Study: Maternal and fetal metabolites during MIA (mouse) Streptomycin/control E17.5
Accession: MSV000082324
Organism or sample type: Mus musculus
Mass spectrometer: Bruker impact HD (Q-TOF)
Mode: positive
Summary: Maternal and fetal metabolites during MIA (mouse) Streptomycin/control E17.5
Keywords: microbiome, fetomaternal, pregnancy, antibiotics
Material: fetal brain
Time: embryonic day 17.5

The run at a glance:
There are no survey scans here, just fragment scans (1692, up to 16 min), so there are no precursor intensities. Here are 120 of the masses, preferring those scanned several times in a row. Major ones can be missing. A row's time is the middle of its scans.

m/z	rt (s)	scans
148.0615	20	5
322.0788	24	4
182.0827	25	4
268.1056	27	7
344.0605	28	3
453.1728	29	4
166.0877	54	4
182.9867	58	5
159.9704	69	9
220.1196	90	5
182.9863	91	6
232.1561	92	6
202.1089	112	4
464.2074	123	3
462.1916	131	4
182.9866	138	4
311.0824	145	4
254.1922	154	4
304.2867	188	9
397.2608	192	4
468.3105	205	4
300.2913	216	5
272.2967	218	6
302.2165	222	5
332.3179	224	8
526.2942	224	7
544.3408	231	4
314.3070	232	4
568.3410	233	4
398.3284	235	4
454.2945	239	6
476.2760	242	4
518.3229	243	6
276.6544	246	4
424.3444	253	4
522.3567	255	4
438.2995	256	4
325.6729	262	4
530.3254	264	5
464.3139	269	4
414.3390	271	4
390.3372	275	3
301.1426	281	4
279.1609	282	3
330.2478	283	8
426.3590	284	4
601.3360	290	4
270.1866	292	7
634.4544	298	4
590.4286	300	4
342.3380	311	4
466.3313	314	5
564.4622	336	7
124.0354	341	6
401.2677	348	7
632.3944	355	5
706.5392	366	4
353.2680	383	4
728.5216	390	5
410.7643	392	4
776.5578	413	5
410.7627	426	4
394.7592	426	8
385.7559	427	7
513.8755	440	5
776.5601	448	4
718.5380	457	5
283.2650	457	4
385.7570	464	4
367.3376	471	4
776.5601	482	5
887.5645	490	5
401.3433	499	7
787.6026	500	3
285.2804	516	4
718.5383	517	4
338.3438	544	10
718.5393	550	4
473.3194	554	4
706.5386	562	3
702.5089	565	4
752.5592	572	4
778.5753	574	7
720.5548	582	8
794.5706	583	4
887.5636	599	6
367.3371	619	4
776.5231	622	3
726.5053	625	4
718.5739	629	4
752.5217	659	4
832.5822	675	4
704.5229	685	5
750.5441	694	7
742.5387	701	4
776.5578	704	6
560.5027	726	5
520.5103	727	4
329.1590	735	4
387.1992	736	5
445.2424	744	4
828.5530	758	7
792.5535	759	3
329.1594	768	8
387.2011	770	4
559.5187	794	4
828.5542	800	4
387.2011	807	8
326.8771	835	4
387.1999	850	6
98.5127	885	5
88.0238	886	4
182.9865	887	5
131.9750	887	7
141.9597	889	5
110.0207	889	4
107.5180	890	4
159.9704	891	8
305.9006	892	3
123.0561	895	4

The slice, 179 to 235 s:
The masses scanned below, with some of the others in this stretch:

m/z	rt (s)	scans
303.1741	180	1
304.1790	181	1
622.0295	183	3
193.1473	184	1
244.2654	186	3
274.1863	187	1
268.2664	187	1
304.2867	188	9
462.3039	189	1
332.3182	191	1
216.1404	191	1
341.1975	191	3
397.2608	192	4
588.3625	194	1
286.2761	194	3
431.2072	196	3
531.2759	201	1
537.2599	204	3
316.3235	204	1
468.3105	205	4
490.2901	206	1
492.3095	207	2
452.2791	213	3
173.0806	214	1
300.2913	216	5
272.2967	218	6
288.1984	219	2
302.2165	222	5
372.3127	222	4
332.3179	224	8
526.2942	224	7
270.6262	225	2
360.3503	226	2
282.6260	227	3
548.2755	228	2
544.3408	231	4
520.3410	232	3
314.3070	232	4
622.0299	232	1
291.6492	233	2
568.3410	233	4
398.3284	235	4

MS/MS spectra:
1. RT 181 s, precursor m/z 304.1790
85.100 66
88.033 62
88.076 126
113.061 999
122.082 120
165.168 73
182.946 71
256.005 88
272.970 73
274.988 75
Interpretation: C14H26NO6+; most likely C14H22O6 as [M+NH4]+. No structure assigned. A better scan would help confirm this. Confidence 0.81.
Peak formulas, by exact mass:
- 113.061 C6H9O2+ loss of C8H17NO4
Chance of each structure for C14H22O6 [M+NH4]+:
- C=C(C)C(=O)OCCOCCOCCOC(=O)C(=C)C: 0.40
- CC=CC(=O)OCCOCCOCCOC(=O)C=CC: 0.03
- something else: 0.57

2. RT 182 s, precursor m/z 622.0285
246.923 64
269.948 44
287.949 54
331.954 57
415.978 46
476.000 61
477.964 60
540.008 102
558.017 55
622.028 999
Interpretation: Precursor loses CH2O2 + H2O to 558.017.

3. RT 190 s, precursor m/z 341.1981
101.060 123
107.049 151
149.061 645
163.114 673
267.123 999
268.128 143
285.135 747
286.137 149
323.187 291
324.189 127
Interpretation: C18H29O6+; most likely C18H28O6 as [M+H]+. No structure assigned. Confidence 0.99.
Peak formulas, by exact mass:
- 101.060 C5H9O2+
- 107.049 C7H7O+
- 149.061 C9H9O2+ loss of C9H20O4
- 163.114 C11H15O+ loss of C7H14O5
- 267.123 C14H19O5+ loss of C4H10O
- 285.135 C14H21O6+ loss of C4H8
- 323.187 C18H27O5+ loss of H2O
Chance of each structure for C18H28O6 [M+H]+:
- CC(C)(C)c1cc(CCC(=O)OCC(CO)(CO)CO)ccc1O (in silico): 0.21
- something else: 0.79

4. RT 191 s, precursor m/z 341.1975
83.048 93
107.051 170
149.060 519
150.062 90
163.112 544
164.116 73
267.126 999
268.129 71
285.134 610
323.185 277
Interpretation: C18H29O6+; most likely C18H28O6 as [M+H]+. No structure assigned. Confidence 0.98.
Peak formulas, by exact mass:
- 83.048 C5H7O+
- 107.051 C7H7O+
- 149.060 C9H9O2+ loss of C9H20O4
- 163.112 C11H15O+ loss of C7H14O5
- 267.126 C14H19O5+ loss of C4H10O
- 285.134 C14H21O6+ loss of C4H8
- 323.185 C18H27O5+ loss of H2O
Chance of each structure for C18H28O6 [M+H]+:
- CC(C)(C)c1cc(CCC(=O)OCC(CO)(CO)CO)ccc1O (in silico): 0.21
- something else: 0.79

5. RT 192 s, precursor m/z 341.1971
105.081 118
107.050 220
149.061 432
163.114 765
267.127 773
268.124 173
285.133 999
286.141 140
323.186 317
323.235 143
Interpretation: Precursor loses H2O to 323.186, C4H8 to 285.133.

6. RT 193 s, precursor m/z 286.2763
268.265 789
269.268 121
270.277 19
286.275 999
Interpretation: C17H36NO2+; most likely C17H35NO2 as [M+H]+. No structure assigned. Confidence 0.91.
Peak formulas, by exact mass:
- 268.265 C17H34NO+ loss of H2O
- 286.275 C17H36NO2+ (precursor)

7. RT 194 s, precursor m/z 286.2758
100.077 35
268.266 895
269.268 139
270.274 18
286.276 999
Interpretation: C17H36NO2+; most likely C17H35NO2 as [M+H]+. No structure assigned. Confidence 0.91.
Peak formulas, by exact mass:
- 268.266 C17H34NO+ loss of H2O
- 286.276 C17H36NO2+ (precursor)

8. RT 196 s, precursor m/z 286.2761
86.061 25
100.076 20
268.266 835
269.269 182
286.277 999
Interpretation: C17H36NO2+; most likely C17H35NO2 as [M+H]+. No structure assigned. Confidence 0.91.
Peak formulas, by exact mass:
- 268.266 C17H34NO+ loss of H2O
- 286.277 C17H36NO2+ (precursor)

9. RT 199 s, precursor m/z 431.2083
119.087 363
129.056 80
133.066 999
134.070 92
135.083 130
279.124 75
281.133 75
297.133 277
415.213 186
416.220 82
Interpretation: C24H31O7+; most likely C24H30O7 as [M+H]+. No structure assigned. Confidence 0.92.
Peak formulas, by exact mass:
- 119.087 C9H11+
- 129.056 C6H9O3+
- 133.066 C9H9O+
- 135.083 C9H11O+
- 279.124 C15H19O5+ loss of C9H12O2
- 281.133 C22H17+
- 297.133 C15H21O6+ loss of C9H10O

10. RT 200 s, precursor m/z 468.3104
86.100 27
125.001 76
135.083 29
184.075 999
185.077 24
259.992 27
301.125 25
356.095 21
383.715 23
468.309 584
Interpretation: The ion is C22H47NO7P+. Confidence 1.00.
Peak formulas, by exact mass:
- 125.001 C2H6O4P+
- 468.309 C22H47NO7P+ (precursor)

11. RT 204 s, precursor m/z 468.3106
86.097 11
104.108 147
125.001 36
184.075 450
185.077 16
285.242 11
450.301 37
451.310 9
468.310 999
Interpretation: Fragments are those of a lysophosphatidylcholine. Mass fits LPC 14:0, C22H46NO7P, as [M+H]+. Branching and the place of the chain on the backbone are not determined.
Peak formulas, by exact mass:
- 104.108 C5H14NO+
- 125.001 C2H6O4P+
- 450.301 C22H45NO6P+ loss of H2O
- 468.310 C22H47NO7P+ (precursor)

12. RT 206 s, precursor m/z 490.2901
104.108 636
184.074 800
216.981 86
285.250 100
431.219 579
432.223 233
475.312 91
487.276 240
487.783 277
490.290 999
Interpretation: Appears at about the same time as scan 11, and the two masses fit one molecule, C22H46NO7P, as [M+H]+ there and [M+Na]+ here. That would make the ion C22H46NNaO7P+.
Peak formulas, by exact mass:
- 104.108 C5H14NO+
- 431.219 C19H37NaO7P+ loss of C3H9N
- 490.290 C22H46NNaO7P+ (precursor)

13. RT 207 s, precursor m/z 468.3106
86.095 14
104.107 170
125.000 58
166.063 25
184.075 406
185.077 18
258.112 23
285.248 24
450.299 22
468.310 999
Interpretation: Lipid: LPC 14:0 (C22H46NO7P, [M+H]+).
Peak formulas, by exact mass:
- 104.107 C5H14NO+
- 125.000 C2H6O4P+
- 166.063 C5H13NO3P+
- 258.112 C8H21NO6P+
- 450.299 C22H45NO6P+ loss of H2O
- 468.310 C22H47NO7P+ (precursor)

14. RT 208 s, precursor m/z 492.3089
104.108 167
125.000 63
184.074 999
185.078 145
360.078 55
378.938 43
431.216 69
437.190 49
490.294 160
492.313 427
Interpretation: Level 3: LPC 16:2 | C24H46NO7P | [M+H]+. The chain is known only by its carbons and double bonds.
Peak formulas, by exact mass:
- 104.108 C5H14NO+
- 125.000 C2H6O4P+
- 492.313 C24H47NO7P+ (precursor)

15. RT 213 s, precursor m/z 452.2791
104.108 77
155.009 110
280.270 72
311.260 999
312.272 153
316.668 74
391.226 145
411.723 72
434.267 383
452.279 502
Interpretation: LPE 16:1, C21H42NO7P, [M+H]+; lysophosphatidylethanolamine by its class-specific fragments. Double-bond position and branching are not determined.
Peak formulas, by exact mass:
- 311.260 C19H35O3+ loss of C2H8NO4P
- 391.226 C19H36O6P+ loss of C2H7NO
- 434.267 C21H41NO6P+ loss of H2O
- 452.279 C21H43NO7P+ (precursor)

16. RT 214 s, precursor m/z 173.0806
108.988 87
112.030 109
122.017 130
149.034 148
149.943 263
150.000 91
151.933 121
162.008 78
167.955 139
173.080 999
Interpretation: Tentative composition C8H13O4+. This ion alone may not settle the call.

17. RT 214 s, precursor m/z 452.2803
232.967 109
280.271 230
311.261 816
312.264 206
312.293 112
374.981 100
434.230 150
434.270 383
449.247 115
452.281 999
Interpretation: LPE 16:1, C21H42NO7P, [M+H]+; lysophosphatidylethanolamine by its class-specific fragments.
Peak formulas, by exact mass:
- 311.261 C19H35O3+ loss of C2H8NO4P
- 312.293 C19H38NO2+ loss of C2H5O5P
- 434.270 C21H41NO6P+ loss of H2O
- 452.281 C21H43NO7P+ (precursor)

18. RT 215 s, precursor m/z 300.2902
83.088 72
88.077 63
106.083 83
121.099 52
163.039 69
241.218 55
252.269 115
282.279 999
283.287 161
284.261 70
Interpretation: C18H38NO2+; most likely C18H37NO2 as [M+H]+. No structure assigned. Confidence 0.90.
Peak formulas, by exact mass:
- 88.077 C4H10NO+
- 241.218 C15H29O2+ loss of C3H9N
- 252.269 C17H34N+ loss of CH4O2
- 282.279 C18H36NO+ loss of H2O
- 284.261 C17H34NO2+ loss of CH4

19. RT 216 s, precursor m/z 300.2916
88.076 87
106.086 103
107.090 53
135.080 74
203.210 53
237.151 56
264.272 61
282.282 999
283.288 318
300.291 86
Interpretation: C18H38NO2+; most likely C18H37NO2 as [M+H]+. No structure assigned. Confidence 0.90.
Peak formulas, by exact mass:
- 88.076 C4H10NO+
- 106.086 C4H12NO2+ loss of C14H26
- 264.272 C18H34N+ loss of 2 H2O
- 282.282 C18H36NO+ loss of H2O
- 300.291 C18H38NO2+ (precursor)

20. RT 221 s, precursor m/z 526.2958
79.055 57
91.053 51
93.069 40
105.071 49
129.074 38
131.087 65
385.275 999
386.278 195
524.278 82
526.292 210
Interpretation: Fragments are those of a lysophosphatidylethanolamine. Mass fits LPE 22:6, C27H44NO7P, as [M+H]+.
Peak formulas, by exact mass:
- 79.055 C6H7+
- 91.053 C7H7+
- 105.071 C8H9+
- 131.087 C10H11+
- 385.275 C25H37O3+ loss of C2H8NO4P
- 526.292 C27H45NO7P+ (precursor)

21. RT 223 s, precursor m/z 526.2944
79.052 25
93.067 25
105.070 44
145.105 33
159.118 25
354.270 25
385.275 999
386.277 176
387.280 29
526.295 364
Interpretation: lysophosphatidylethanolamine; LPE 22:6; C27H44NO7P; [M+H]+. The chain is known only by its carbons and double bonds.
Peak formulas, by exact mass:
- 105.070 C8H9+
- 385.275 C25H37O3+ loss of C2H8NO4P
- 526.295 C27H45NO7P+ (precursor)

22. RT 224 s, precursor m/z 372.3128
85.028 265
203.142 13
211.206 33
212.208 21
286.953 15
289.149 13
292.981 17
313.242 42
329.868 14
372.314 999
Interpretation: The ion is C21H42NO4+. Confidence 0.96. Class: Fatty Acyls.
Peak formulas, by exact mass:
- 85.028 C4H5O2+
- 203.142 C14H19O+
- 211.206 C14H27O+ loss of C7H15NO3
- 313.242 C18H33O4+ loss of C3H9N
- 372.314 C21H42NO4+ (precursor)

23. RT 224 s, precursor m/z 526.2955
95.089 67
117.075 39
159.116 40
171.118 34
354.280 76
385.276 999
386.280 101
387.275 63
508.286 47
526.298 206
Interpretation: Fragments are those of a lysophosphatidylethanolamine. Mass fits LPE 22:6, C27H44NO7P, as [M+H]+. The chain is known only by its carbons and double bonds.
Peak formulas, by exact mass:
- 385.276 C25H37O3+ loss of C2H8NO4P
- 508.286 C27H43NO6P+ loss of H2O
- 526.298 C27H45NO7P+ (precursor)

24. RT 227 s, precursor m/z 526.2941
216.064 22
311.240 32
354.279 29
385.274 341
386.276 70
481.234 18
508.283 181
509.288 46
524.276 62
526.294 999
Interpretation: lysophosphatidylethanolamine; LPE 22:6; C27H44NO7P; [M+H]+.
Peak formulas, by exact mass:
- 216.064 C5H15NO6P+
- 311.240 C22H31O+
- 385.274 C25H37O3+ loss of C2H8NO4P
- 481.234 C25H38O7P+ loss of C2H7N
- 508.283 C27H43NO6P+ loss of H2O
- 526.294 C27H45NO7P+ (precursor)

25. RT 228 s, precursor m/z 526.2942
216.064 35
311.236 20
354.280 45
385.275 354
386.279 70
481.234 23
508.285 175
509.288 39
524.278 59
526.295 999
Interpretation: Lipid: LPE 22:6 (C27H44NO7P, [M+H]+).
Peak formulas, by exact mass:
- 385.275 C25H37O3+ loss of C2H8NO4P
- 481.234 C25H38O7P+ loss of C2H7N
- 508.285 C27H43NO6P+ loss of H2O
- 526.295 C27H45NO7P+ (precursor)

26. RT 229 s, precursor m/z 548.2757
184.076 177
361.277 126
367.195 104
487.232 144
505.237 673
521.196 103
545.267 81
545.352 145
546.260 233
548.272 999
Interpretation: Comes out with scan 20, and together they fit one molecule, C27H44NO7P, as [M+H]+ there and [M+Na]+ here. So this ion is probably C27H44NNaO7P+.
Peak formulas, by exact mass:
- 361.277 C23H37O3+ loss of C4H7NNaO4P
- 505.237 C25H39NaO7P+ loss of C2H5N
- 548.272 C27H44NNaO7P+ (precursor)

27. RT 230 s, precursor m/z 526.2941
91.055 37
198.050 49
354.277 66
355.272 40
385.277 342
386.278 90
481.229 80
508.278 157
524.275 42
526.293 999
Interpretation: LPE 22:6, C27H44NO7P, [M+H]+; lysophosphatidylethanolamine by its class-specific fragments.
Peak formulas, by exact mass:
- 91.055 C7H7+
- 385.277 C25H37O3+ loss of C2H8NO4P
- 526.293 C27H45NO7P+ (precursor)

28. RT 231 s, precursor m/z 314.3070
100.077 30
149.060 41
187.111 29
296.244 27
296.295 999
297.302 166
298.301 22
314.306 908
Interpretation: C19H40NO2+; most likely C19H39NO2 as [M+H]+. No structure assigned. Confidence 0.90.
Peak formulas, by exact mass:
- 296.295 C19H38NO+ loss of H2O
- 314.306 C19H40NO2+ (precursor)

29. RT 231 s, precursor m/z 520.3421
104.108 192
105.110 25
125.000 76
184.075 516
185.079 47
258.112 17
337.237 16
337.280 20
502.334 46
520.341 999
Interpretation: Lipid: LPC 18:2 (C26H50NO7P, [M+H]+).
Peak formulas, by exact mass:
- 104.108 C5H14NO+
- 125.000 C2H6O4P+
- 502.334 C26H49NO6P+ loss of H2O
- 520.341 C26H51NO7P+ (precursor)

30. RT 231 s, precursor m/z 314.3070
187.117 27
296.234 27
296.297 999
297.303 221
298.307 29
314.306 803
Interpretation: C19H40NO2+; most likely C19H39NO2 as [M+H]+. No structure assigned. Confidence 0.90.
Peak formulas, by exact mass:
- 296.297 C19H38NO+ loss of H2O
- 314.306 C19H40NO2+ (precursor)

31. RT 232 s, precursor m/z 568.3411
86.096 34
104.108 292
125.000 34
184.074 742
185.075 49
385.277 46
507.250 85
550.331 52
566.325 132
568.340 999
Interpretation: [M+H]+ of LPC 22:6, C30H50NO7P (rule-based lipid annotation). Double-bond position and branching are not determined.
Peak formulas, by exact mass:
- 86.096 C5H12N+
- 104.108 C5H14NO+
- 125.000 C2H6O4P+
- 184.074 C5H15NO4P+
- 550.331 C30H49NO6P+ loss of H2O
- 568.340 C30H51NO7P+ (precursor)

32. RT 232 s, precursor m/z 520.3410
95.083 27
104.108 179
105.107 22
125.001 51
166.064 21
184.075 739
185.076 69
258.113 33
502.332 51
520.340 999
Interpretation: Fragments are those of a lysophosphatidylcholine. Mass fits LPC 18:2, C26H50NO7P, as [M+H]+. The chain is known only by its carbons and double bonds.
Peak formulas, by exact mass:
- 104.108 C5H14NO+
- 125.001 C2H6O4P+
- 502.332 C26H49NO6P+ loss of H2O
- 520.340 C26H51NO7P+ (precursor)

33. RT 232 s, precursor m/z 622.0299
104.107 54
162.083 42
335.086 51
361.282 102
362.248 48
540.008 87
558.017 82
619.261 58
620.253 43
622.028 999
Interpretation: Precursor loses CH2O2 + H2O to 558.017. Fragments with one fitting formula: 104.107 C5H14NO+. Often a marker: 104.107 (choline); isomers are possible.

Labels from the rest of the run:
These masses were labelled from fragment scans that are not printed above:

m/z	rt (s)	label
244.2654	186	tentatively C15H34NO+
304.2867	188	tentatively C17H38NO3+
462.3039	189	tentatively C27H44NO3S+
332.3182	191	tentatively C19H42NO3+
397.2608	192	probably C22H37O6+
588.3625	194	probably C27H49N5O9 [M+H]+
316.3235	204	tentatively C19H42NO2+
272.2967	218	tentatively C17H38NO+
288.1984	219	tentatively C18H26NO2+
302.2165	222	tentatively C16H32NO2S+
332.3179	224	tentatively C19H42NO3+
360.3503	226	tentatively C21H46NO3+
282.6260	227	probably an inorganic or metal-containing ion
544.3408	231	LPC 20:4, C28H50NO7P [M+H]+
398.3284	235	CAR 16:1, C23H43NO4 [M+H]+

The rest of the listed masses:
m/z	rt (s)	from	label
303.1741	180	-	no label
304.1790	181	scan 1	probably C14H22O6 [M+NH4]+
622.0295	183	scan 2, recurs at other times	no label (perhaps background, or a peak's tail)
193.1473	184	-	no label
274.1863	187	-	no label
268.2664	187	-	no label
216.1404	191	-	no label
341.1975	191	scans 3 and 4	probably C18H28O6 [M+H]+
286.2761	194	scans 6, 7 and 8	probably C17H35NO2 [M+H]+
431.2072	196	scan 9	probably C24H30O7 [M+H]+
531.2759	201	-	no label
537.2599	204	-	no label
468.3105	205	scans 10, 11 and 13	LPC 14:0, C22H46NO7P [M+H]+
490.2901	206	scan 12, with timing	probably [M+Na]+ of the molecule that gives 468.3105 (LPC 14:0)
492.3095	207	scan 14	LPC 16:2, C24H46NO7P [M+H]+
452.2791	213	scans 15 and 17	LPE 16:1, C21H42NO7P [M+H]+
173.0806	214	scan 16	tentatively C8H13O4+
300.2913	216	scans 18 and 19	probably C18H37NO2 [M+H]+
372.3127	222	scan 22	C21H42NO4+
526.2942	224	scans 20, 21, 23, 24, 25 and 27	LPE 22:6, C27H44NO7P [M+H]+
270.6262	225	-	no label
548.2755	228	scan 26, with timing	probably [M+Na]+ of the molecule that gives 526.2942 (LPE 22:6)
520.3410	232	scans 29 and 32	LPC 18:2, C26H50NO7P [M+H]+
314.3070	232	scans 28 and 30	probably C19H39NO2 [M+H]+
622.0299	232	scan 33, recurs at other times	no label (perhaps background, or a peak's tail)
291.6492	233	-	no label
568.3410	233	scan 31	LPC 22:6, C30H50NO7P [M+H]+

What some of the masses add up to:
- At 205 s, 2 masses probably come from one molecule, LPC 14:0 (C22H46NO7P): 468.3105 [M+H]+ and 490.2901 [M+Na]+.
- At 224 s, 2 masses probably come from one molecule, LPE 22:6 (C27H44NO7P): 526.2942 [M+H]+ and 548.2755 [M+Na]+.